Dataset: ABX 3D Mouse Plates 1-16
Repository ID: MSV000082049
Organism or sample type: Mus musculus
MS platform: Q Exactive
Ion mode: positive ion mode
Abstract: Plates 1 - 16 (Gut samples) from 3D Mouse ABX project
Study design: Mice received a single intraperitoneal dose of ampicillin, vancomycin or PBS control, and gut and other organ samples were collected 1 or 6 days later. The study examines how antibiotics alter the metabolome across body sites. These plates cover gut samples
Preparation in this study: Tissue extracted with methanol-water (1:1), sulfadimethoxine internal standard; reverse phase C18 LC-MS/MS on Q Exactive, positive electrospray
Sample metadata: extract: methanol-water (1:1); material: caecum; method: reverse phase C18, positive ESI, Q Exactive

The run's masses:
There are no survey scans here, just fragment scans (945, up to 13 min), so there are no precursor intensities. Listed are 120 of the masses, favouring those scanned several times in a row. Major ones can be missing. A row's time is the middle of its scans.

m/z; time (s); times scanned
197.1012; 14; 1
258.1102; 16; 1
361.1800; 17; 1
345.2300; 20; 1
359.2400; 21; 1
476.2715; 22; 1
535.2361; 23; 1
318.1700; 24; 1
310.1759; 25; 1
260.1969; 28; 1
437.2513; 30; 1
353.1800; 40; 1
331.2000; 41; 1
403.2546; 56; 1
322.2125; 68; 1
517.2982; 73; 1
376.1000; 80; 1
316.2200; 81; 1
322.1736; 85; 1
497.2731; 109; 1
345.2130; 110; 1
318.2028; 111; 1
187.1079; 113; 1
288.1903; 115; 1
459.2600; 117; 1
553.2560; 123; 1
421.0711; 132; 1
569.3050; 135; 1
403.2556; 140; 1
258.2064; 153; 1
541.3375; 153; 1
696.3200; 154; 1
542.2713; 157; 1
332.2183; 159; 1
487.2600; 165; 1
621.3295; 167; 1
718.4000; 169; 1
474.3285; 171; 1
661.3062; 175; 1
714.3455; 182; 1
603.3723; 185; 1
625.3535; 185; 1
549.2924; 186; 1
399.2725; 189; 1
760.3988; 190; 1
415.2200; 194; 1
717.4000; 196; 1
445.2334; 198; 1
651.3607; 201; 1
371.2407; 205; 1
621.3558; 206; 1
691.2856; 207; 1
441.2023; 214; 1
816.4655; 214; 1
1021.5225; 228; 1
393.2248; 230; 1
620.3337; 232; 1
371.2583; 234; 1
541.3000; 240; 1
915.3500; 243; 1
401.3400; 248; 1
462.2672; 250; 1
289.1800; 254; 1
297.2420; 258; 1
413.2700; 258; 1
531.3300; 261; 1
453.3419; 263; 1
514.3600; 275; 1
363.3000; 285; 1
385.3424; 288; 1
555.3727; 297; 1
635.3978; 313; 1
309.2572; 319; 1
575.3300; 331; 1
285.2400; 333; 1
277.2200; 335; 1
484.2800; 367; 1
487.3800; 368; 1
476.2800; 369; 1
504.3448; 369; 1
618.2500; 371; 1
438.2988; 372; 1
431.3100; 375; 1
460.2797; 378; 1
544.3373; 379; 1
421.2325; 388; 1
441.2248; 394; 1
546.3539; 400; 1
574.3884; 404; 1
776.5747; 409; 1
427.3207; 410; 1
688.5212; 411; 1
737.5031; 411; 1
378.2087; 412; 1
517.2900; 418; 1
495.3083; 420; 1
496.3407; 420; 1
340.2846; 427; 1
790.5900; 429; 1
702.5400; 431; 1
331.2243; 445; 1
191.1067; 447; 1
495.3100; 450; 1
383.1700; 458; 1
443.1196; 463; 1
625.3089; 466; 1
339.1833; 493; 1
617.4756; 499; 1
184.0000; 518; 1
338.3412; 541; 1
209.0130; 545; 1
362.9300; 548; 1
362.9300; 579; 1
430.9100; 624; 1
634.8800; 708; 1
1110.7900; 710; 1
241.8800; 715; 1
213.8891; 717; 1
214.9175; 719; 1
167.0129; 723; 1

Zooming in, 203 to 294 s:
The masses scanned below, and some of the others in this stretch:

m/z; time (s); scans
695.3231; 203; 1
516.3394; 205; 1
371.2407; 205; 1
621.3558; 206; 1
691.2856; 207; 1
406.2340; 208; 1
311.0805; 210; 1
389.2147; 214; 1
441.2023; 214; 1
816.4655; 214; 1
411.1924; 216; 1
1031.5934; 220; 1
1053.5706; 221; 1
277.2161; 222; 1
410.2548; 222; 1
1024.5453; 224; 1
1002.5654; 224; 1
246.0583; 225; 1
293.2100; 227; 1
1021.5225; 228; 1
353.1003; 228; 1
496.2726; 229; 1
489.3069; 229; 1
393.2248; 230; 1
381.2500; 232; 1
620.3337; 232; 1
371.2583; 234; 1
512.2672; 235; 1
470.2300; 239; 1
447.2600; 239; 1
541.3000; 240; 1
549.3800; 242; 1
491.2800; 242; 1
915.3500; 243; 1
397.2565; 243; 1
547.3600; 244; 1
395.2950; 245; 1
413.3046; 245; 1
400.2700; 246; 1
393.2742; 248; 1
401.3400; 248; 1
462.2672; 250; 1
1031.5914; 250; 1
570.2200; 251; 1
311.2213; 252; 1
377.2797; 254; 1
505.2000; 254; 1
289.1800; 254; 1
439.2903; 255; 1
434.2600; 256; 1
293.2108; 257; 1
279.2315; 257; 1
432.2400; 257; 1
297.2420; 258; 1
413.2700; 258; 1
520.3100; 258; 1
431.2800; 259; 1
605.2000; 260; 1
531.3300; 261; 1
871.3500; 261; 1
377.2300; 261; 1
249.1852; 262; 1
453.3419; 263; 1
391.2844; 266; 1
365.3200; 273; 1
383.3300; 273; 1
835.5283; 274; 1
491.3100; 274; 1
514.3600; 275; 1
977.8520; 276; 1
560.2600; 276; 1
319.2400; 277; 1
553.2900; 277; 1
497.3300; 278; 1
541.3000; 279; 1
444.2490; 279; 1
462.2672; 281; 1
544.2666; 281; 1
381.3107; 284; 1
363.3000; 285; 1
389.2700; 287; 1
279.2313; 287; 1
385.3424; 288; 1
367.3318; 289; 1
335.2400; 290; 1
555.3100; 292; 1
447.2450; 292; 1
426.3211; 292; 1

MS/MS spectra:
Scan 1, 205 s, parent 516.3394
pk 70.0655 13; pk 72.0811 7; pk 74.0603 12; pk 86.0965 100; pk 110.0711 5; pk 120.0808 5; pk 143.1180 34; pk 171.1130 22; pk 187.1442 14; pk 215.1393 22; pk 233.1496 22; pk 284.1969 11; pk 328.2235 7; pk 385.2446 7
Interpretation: C24H46N5O7+; most likely C24H45N5O7 as [M+H]+. No structure assigned. Confidence 1.00. Likely class: Carboxylic acids and derivatives.

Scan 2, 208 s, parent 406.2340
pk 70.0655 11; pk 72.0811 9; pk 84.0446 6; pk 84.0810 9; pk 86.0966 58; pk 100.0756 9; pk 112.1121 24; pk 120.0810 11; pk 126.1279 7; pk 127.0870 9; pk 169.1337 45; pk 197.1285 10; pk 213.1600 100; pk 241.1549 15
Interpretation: C21H32N3O5+; most likely C21H31N3O5 as [M+H]+. No structure assigned. Confidence 0.96.

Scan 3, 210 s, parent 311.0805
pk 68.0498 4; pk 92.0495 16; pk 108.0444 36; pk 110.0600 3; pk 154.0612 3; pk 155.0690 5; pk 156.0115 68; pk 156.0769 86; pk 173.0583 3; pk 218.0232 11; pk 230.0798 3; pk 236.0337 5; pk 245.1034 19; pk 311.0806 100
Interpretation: Sulfadimethoxine, C12H14N4O4S, [M+H]+, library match (level 2). SMILES COc1cc(NS(=O)(=O)c2ccc(N)cc2)nc(OC)n1 Could also be Sulfadoxine (COc1ncnc(NS(=O)(=O)c2ccc(N)cc2)c1OC).

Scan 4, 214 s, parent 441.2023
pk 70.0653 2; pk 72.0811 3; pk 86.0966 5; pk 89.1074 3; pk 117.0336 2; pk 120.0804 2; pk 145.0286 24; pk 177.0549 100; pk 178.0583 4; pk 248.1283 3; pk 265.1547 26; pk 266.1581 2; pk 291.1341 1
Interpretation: Level 2: Diferuloyl putrescine | C24H28N2O6 | [M+H]+ | O(C)c1cc(C=CC(=O)NCCCCNC(=O)C=Cc2ccc(O)c(OC)c2)ccc1O

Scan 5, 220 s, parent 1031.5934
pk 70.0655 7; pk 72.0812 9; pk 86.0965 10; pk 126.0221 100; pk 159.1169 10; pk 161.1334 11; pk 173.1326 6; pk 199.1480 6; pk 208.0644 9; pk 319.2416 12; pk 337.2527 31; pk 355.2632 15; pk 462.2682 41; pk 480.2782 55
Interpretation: Composition C52H91N2O14S2+; not identified further. Confidence 1.00. Likely class: Steroids and steroid derivatives.

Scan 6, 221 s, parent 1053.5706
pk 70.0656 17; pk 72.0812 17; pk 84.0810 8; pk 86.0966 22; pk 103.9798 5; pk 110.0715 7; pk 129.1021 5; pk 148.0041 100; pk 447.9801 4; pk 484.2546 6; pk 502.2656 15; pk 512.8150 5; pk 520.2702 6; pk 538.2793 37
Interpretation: Composition C52H90N2NaO14S2+; not identified further. Confidence 1.00. Likely class: Steroids and steroid derivatives.
Candidates for C26H45NO7S [2M+Na]+, with the chance of each:
0.13 taurohyocholic acid, CC(CCC(=O)NCCS(=O)(=O)O)C1CCC2C3C(O)C(O)C4CC(O)CCC4(C)C3CCC12C
0.07 Taurocholic acid, CC(CCC(=O)NCCS(=O)(=O)O)C1CCC2C3C(O)CC4CC(O)CCC4(C)C3CC(O)C12C
0.80 other

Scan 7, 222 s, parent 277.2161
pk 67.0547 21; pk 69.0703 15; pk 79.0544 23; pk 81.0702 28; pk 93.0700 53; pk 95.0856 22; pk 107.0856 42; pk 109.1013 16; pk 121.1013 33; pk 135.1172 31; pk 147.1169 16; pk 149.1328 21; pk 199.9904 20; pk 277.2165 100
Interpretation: Composition C18H29O2+; not identified further. Confidence 1.00.

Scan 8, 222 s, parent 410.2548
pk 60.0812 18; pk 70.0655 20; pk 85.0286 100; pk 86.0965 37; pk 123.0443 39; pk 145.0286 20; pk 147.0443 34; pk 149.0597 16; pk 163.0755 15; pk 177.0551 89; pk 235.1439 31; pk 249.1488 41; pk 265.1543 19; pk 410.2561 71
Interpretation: Fragments are those of a acylcarnitine. Mass fits CAR 15:4;O2, C22H35NO6, as [M+H]+.

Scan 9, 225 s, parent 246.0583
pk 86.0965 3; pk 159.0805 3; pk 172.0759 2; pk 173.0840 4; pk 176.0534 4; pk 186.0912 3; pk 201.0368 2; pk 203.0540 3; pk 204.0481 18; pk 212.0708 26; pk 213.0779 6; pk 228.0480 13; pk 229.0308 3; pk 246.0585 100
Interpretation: C13H12NO2S+; most likely C13H11NO2S as [M+H]+. No structure assigned. Confidence 1.00.

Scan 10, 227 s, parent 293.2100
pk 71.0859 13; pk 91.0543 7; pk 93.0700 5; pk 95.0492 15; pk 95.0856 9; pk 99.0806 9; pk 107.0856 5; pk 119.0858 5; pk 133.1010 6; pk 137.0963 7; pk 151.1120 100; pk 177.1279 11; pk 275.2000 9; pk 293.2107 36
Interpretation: Composition C18H29O3+; not identified further. Confidence 1.00.

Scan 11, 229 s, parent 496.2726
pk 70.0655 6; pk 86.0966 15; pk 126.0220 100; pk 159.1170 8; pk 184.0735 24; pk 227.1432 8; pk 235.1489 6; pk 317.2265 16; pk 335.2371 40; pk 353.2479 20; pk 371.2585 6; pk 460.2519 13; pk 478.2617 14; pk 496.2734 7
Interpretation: Tentative composition C26H42NO6S+. Confidence 0.81. Likely class: Steroids and steroid derivatives.

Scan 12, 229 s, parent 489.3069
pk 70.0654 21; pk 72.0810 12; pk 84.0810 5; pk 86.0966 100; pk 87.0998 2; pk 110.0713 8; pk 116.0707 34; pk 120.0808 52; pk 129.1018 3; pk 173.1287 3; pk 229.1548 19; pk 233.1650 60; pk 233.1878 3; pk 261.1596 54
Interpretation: Composition C26H41N4O5+; not identified further. Confidence 1.00. Likely class: Polypeptides.

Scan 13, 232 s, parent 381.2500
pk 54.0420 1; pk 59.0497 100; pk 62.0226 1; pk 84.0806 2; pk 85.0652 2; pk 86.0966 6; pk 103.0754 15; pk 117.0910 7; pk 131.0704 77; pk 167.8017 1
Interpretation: C18H37O8+; most likely C18H36O8 as [M+H]+. No structure assigned. Confidence 0.96. Likely class: Organooxygen compounds.
Candidates for C18H36O8 [M+H]+, with the chance of each:
0.18 CC(O)COC(C)COC(C)COC(C)COC(C)COC(C)C(=O)O (in silico)
0.05 CC(O)COC(C)COC(C)COC(C)C(=O)OC(C)COC(C)CO
0.03 CC(O)COC(C)COC(C)COC(C)COC(C)COCCC(=O)O
0.74 other

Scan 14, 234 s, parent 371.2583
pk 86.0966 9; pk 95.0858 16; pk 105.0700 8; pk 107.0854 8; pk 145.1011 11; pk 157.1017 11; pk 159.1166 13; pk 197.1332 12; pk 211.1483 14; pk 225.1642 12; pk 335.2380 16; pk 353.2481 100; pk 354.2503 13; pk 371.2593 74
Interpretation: Composition C24H35O3+; not identified further. Confidence 1.00. Likely class: Steroids and steroid derivatives.

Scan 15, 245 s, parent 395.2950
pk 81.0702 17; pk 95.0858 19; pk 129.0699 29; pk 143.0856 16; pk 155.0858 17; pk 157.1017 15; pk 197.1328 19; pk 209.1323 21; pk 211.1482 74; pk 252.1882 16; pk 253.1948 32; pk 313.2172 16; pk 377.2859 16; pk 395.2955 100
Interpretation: Precursor ion composition C27H39O2+; no structure assigned.

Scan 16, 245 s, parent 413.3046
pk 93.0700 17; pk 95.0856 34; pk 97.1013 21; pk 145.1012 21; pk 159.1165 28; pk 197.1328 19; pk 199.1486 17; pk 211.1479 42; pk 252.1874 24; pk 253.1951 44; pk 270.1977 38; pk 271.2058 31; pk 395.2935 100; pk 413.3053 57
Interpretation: The ion is best explained as C27H41O3+.

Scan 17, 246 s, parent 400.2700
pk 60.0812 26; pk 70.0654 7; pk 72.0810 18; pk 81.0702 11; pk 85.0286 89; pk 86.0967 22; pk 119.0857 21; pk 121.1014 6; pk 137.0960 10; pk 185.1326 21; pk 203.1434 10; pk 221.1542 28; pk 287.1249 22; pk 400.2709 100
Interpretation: acylcarnitine; CAR 14:2;O2; C21H37NO6; [M+H]+.

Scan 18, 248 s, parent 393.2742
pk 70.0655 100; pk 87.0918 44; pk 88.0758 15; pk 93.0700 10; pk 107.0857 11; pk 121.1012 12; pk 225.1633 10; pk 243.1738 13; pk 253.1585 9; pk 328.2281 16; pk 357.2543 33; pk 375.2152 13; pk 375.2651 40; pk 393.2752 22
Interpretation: C22H37N2O4+; most likely C22H36N2O4 as [M+H]+. No structure assigned. Confidence 0.84.

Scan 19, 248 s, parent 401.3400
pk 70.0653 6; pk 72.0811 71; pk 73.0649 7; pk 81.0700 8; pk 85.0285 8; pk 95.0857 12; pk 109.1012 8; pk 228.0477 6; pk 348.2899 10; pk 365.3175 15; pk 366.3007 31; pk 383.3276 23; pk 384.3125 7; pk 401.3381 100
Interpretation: C22H45N2O4+; most likely C22H44N2O4 as [M+H]+. No structure assigned. Confidence 0.96.

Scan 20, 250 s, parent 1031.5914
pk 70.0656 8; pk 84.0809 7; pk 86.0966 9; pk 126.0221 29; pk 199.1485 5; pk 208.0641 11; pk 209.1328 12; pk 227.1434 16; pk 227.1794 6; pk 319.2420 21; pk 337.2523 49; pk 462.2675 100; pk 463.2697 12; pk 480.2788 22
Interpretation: Composition C52H91N2O14S2+; not identified further. Confidence 1.00. Likely class: Steroids and steroid derivatives.

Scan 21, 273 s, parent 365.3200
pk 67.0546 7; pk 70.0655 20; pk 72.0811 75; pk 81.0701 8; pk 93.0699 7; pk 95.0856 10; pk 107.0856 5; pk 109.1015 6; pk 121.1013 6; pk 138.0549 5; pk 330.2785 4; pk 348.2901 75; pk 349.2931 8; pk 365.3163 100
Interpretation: By mass alone: 95.0856 C7H11+, 81.0701 C6H9+, 72.0811 C4H10N+, 70.0655 C4H8N+, 67.0546 C5H7+.

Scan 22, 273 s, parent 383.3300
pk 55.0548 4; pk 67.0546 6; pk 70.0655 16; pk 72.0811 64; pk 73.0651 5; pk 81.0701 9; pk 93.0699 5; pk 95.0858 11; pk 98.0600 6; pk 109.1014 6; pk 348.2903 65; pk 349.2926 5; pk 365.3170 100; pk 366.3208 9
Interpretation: By mass alone: 95.0858 C7H11+, 81.0701 C6H9+, 72.0811 C4H10N+, 70.0655 C4H8N+, 67.0546 C5H7+.

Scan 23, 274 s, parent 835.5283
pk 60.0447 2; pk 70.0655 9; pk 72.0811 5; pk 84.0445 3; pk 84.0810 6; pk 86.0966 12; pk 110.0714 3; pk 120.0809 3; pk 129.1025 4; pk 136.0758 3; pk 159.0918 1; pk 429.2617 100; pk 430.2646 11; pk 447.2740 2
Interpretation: By mass alone: 86.0966 C5H12N+, 84.0810 C5H10N+, 70.0655 C4H8N+.

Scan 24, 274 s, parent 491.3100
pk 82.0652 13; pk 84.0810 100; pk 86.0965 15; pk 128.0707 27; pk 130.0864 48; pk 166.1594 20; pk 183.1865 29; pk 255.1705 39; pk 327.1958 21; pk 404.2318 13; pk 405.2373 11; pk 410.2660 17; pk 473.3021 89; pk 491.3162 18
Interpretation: Tentative composition C27H43N2O6+. Confidence 0.77.

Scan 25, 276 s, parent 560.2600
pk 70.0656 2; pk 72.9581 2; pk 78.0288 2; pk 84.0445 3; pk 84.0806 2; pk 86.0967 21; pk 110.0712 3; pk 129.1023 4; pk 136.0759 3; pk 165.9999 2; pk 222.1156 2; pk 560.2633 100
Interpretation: By mass alone: 136.0759 C8H10NO+, 129.1023 C6H13N2O+, 110.0712 C5H8N3+, 86.0967 C5H12N+, 84.0445 C4H6NO+. Ranked ion formulas (unconfirmed): C28H38N3O9+ 0.23.

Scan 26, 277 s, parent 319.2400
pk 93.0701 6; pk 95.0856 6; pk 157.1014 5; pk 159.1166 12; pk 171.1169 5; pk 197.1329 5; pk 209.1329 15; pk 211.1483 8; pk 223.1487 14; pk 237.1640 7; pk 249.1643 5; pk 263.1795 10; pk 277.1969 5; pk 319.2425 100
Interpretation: By mass alone: 171.1169 C13H15+, 159.1166 C12H15+, 157.1014 C12H13+, 95.0856 C7H11+, 93.0701 C7H9+.

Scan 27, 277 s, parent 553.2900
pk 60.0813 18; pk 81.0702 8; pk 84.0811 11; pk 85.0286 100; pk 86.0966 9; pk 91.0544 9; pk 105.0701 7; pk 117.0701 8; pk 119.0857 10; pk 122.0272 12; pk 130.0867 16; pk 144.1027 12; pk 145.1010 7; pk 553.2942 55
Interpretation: By mass alone: 144.1027 C7H14NO2+, 130.0867 C6H12NO2+, 85.0286 C4H5O2+, 84.0811 C5H10N+, 60.0813 C3H10N+. Ranked ion formulas (unconfirmed): C31H41N2O7+ 0.17.

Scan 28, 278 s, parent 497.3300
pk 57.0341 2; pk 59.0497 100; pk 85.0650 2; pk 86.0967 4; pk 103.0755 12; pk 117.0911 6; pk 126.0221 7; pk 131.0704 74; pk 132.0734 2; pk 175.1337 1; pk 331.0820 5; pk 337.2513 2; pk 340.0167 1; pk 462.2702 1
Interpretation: C24H49O10+; most likely C24H48O10 as [M+H]+. No structure assigned. Confidence 0.82.
Candidates for C24H48O10 [M+H]+, with the chance of each:
0.18 CC(O)COC(C)COC(C)COC(C)COC(C)COC(C)COC(C)COC(C)C(=O)O (in silico)
0.05 CC(O)COC(C)COC(C)COC(C)C(=O)OC(C)COC(C)COC(C)COC(C)CO
0.04 CC(O)COC(C)COC(C)COC(C)COC(C)COC(C)COC(C)COCCC(=O)O
0.73 other

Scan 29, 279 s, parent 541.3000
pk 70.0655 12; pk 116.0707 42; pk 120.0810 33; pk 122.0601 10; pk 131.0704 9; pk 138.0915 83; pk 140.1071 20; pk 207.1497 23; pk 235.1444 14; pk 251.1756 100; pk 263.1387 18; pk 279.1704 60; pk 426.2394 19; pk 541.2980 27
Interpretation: C29H41N4O6+; most likely C29H40N4O6 as [M+H]+. No structure assigned. Confidence 0.74.

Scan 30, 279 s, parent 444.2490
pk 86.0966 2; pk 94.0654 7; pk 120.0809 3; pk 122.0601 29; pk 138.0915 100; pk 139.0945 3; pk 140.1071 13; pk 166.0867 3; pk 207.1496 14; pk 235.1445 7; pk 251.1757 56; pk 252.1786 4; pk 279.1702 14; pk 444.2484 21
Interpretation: By mass alone: 140.1071 C8H14NO+, 138.0915 C8H12NO+, 122.0601 C7H8NO+, 94.0654 C6H8N+. Ranked ion formulas (unconfirmed): C24H34N3O5+ 0.73. The first would be C24H33N3O5 as [M+H]+.

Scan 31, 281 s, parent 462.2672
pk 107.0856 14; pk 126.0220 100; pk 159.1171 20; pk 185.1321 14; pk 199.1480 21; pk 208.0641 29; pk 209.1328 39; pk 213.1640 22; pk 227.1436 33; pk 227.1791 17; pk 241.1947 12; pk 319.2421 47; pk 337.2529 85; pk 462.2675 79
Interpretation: Tentative composition C26H40NO4S+. Confidence 0.64.

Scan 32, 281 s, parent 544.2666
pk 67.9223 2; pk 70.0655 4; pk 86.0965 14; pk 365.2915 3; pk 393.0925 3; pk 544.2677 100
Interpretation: By mass alone: 86.0965 C5H12N+, 70.0655 C4H8N+. Ranked ion formulas (unconfirmed): C26H43NO9P+ 0.54. The first would be C26H42NO9P as [M+H]+.

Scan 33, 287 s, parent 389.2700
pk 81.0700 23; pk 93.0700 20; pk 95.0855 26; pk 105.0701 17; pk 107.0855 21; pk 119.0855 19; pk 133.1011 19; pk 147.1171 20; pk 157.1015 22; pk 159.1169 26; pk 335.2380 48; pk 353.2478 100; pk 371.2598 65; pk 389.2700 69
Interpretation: Precursor loses H2O to 371.2598, 3 H2O to 335.2380. C24H37O4+; most likely C24H40O6 as [M+H-2H2O]+. No structure assigned. Confidence 0.81.
Candidates, with the chance of each:
0.11 3beta,7alpha,12alpha-Trihydroxychol-5-en-24-oic Acid, CC(CCC(=O)O)C1CCC2C3C(O)C=C4CC(O)CCC4(C)C3CC(O)C12C as [M+H-H2O]+
0.05 CC(CCC(=O)O)C1CCC2C3C(O)C(O)C4CC(O)CCC4(C)C3CC(O)C12C as [M+H-2H2O]+
0.04 CC(CCC(=O)O)C1CCC2C3C(=O)C(O)C4CC(O)CCC4(C)C3CCC12C as [M+H-H2O]+
0.80 other

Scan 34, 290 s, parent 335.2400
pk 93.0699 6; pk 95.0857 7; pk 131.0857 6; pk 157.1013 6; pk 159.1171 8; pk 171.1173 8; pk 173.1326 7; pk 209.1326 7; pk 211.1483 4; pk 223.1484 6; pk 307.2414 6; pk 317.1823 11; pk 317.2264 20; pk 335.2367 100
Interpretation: Tentative composition C24H31O+. Confidence 0.72.

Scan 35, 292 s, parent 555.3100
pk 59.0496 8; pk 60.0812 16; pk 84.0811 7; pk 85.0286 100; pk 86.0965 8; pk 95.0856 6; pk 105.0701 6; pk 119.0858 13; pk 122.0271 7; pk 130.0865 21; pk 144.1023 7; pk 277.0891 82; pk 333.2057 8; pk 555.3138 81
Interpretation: By mass alone: 130.0865 C6H12NO2+, 119.0858 C9H11+, 85.0286 C4H5O2+, 60.0812 C3H10N+, 59.0496 C3H7O+. Ranked ion formulas (unconfirmed): C28H47N2O7S+ 0.48.

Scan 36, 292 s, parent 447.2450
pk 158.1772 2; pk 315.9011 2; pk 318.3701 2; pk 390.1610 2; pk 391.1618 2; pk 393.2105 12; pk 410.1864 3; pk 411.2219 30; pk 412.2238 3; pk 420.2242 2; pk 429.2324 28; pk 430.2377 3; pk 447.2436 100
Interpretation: Tentative composition C28H32FN2O2+. This scan alone may not settle the call. Confidence 0.80.

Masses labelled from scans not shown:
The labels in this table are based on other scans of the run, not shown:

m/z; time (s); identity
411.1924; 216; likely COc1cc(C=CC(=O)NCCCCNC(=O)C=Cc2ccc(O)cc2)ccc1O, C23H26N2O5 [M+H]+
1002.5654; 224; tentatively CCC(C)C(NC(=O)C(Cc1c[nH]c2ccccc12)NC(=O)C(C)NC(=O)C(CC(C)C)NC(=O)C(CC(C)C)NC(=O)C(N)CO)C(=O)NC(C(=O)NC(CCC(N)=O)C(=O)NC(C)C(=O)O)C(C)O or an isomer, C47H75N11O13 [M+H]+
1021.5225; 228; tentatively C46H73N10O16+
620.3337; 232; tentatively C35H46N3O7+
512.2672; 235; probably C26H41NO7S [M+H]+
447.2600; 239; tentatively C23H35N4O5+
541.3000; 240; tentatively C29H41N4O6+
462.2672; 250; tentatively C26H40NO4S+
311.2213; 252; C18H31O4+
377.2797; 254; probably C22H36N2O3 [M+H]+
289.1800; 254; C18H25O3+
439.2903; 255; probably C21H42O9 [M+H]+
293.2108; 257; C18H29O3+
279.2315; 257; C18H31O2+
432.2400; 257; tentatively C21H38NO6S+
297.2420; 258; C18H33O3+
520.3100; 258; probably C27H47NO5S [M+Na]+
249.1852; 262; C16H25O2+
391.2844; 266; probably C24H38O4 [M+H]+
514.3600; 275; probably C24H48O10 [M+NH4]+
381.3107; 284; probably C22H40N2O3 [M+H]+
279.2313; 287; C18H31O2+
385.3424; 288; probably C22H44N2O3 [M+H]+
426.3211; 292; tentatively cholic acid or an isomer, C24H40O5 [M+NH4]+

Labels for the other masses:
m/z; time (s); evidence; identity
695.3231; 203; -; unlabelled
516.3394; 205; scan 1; probably C24H45N5O7 [M+H]+
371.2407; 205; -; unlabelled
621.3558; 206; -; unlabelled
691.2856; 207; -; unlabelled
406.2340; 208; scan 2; probably C21H31N3O5 [M+H]+
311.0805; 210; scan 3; putatively Sulfadimethoxine or an isomer, C12H14N4O4S [M+H]+, often an added standard
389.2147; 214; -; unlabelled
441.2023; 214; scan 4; putatively Diferuloyl putrescine, C24H28N2O6 [M+H]+
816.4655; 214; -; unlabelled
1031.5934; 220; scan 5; C52H91N2O14S2+
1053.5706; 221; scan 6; C52H90N2NaO14S2+
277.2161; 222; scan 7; C18H29O2+
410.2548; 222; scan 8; CAR 15:4;O2, C22H35NO6 [M+H]+
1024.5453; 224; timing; probably [M+Na]+ of the molecule that gives 1002.5654 (C47H75N11O13)
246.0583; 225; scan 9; probably C13H11NO2S [M+H]+
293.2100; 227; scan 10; C18H29O3+
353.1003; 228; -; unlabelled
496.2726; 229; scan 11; tentatively C26H42NO6S+
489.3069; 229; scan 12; C26H41N4O5+
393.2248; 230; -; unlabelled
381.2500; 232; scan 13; probably C18H36O8 [M+H]+
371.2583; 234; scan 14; C24H35O3+
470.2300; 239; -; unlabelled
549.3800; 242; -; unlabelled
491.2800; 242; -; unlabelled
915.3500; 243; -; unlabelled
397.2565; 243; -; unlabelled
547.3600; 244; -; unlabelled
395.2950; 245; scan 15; C27H39O2+
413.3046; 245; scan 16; C27H41O3+
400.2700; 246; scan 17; CAR 14:2;O2, C21H37NO6 [M+H]+
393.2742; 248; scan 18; probably C22H36N2O4 [M+H]+
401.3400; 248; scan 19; probably C22H44N2O4 [M+H]+
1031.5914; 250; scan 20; C52H91N2O14S2+
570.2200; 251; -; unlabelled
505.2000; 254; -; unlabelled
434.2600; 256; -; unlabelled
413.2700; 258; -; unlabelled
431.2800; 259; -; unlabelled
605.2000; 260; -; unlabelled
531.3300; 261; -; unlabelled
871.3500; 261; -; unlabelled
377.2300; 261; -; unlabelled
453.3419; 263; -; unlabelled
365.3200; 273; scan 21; unlabelled
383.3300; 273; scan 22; unlabelled
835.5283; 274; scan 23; unlabelled
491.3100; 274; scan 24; tentatively C27H43N2O6+
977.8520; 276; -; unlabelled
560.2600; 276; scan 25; unlabelled
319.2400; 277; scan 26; unlabelled
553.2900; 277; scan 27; unlabelled
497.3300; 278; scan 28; probably C24H48O10 [M+H]+
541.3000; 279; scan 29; probably C29H40N4O6 [M+H]+
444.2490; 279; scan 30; unlabelled
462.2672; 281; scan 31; tentatively C26H40NO4S+
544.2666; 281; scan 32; unlabelled
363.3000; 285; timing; probably [M+H-H2O]+ of the molecule that gives 381.3107 (C22H40N2O3)
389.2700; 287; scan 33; probably C24H40O6 [M+H-2H2O]+
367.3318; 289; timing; probably [M+H-H2O]+ of the molecule that gives 385.3424 (C22H44N2O3)
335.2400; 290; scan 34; tentatively C24H31O+
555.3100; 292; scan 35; unlabelled
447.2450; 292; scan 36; tentatively C28H32FN2O2+

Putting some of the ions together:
- At 224 s, 2 masses probably come from one molecule, tentatively CCC(C)C(NC(=O)C(Cc1c[nH]c2ccccc12)NC(=O)C(C)NC(=O)C(CC(C)C)NC(=O)C(CC(C)C)NC(=O)C(N)CO)C(=O)NC(C(=O)NC(CCC(N)=O)C(=O)NC(C)C(=O)O)C(C)O or an isomer (C47H75N11O13): 1002.5654 [M+H]+ and 1024.5453 [M+Na]+.
- At 284 s, 2 masses probably come from one molecule, C22H40N2O3: 381.3107 [M+H]+ and 363.3000 [M+H-H2O]+.
- At 288 s, 2 masses probably come from one molecule, C22H44N2O3: 385.3424 [M+H]+ and 367.3318 [M+H-H2O]+.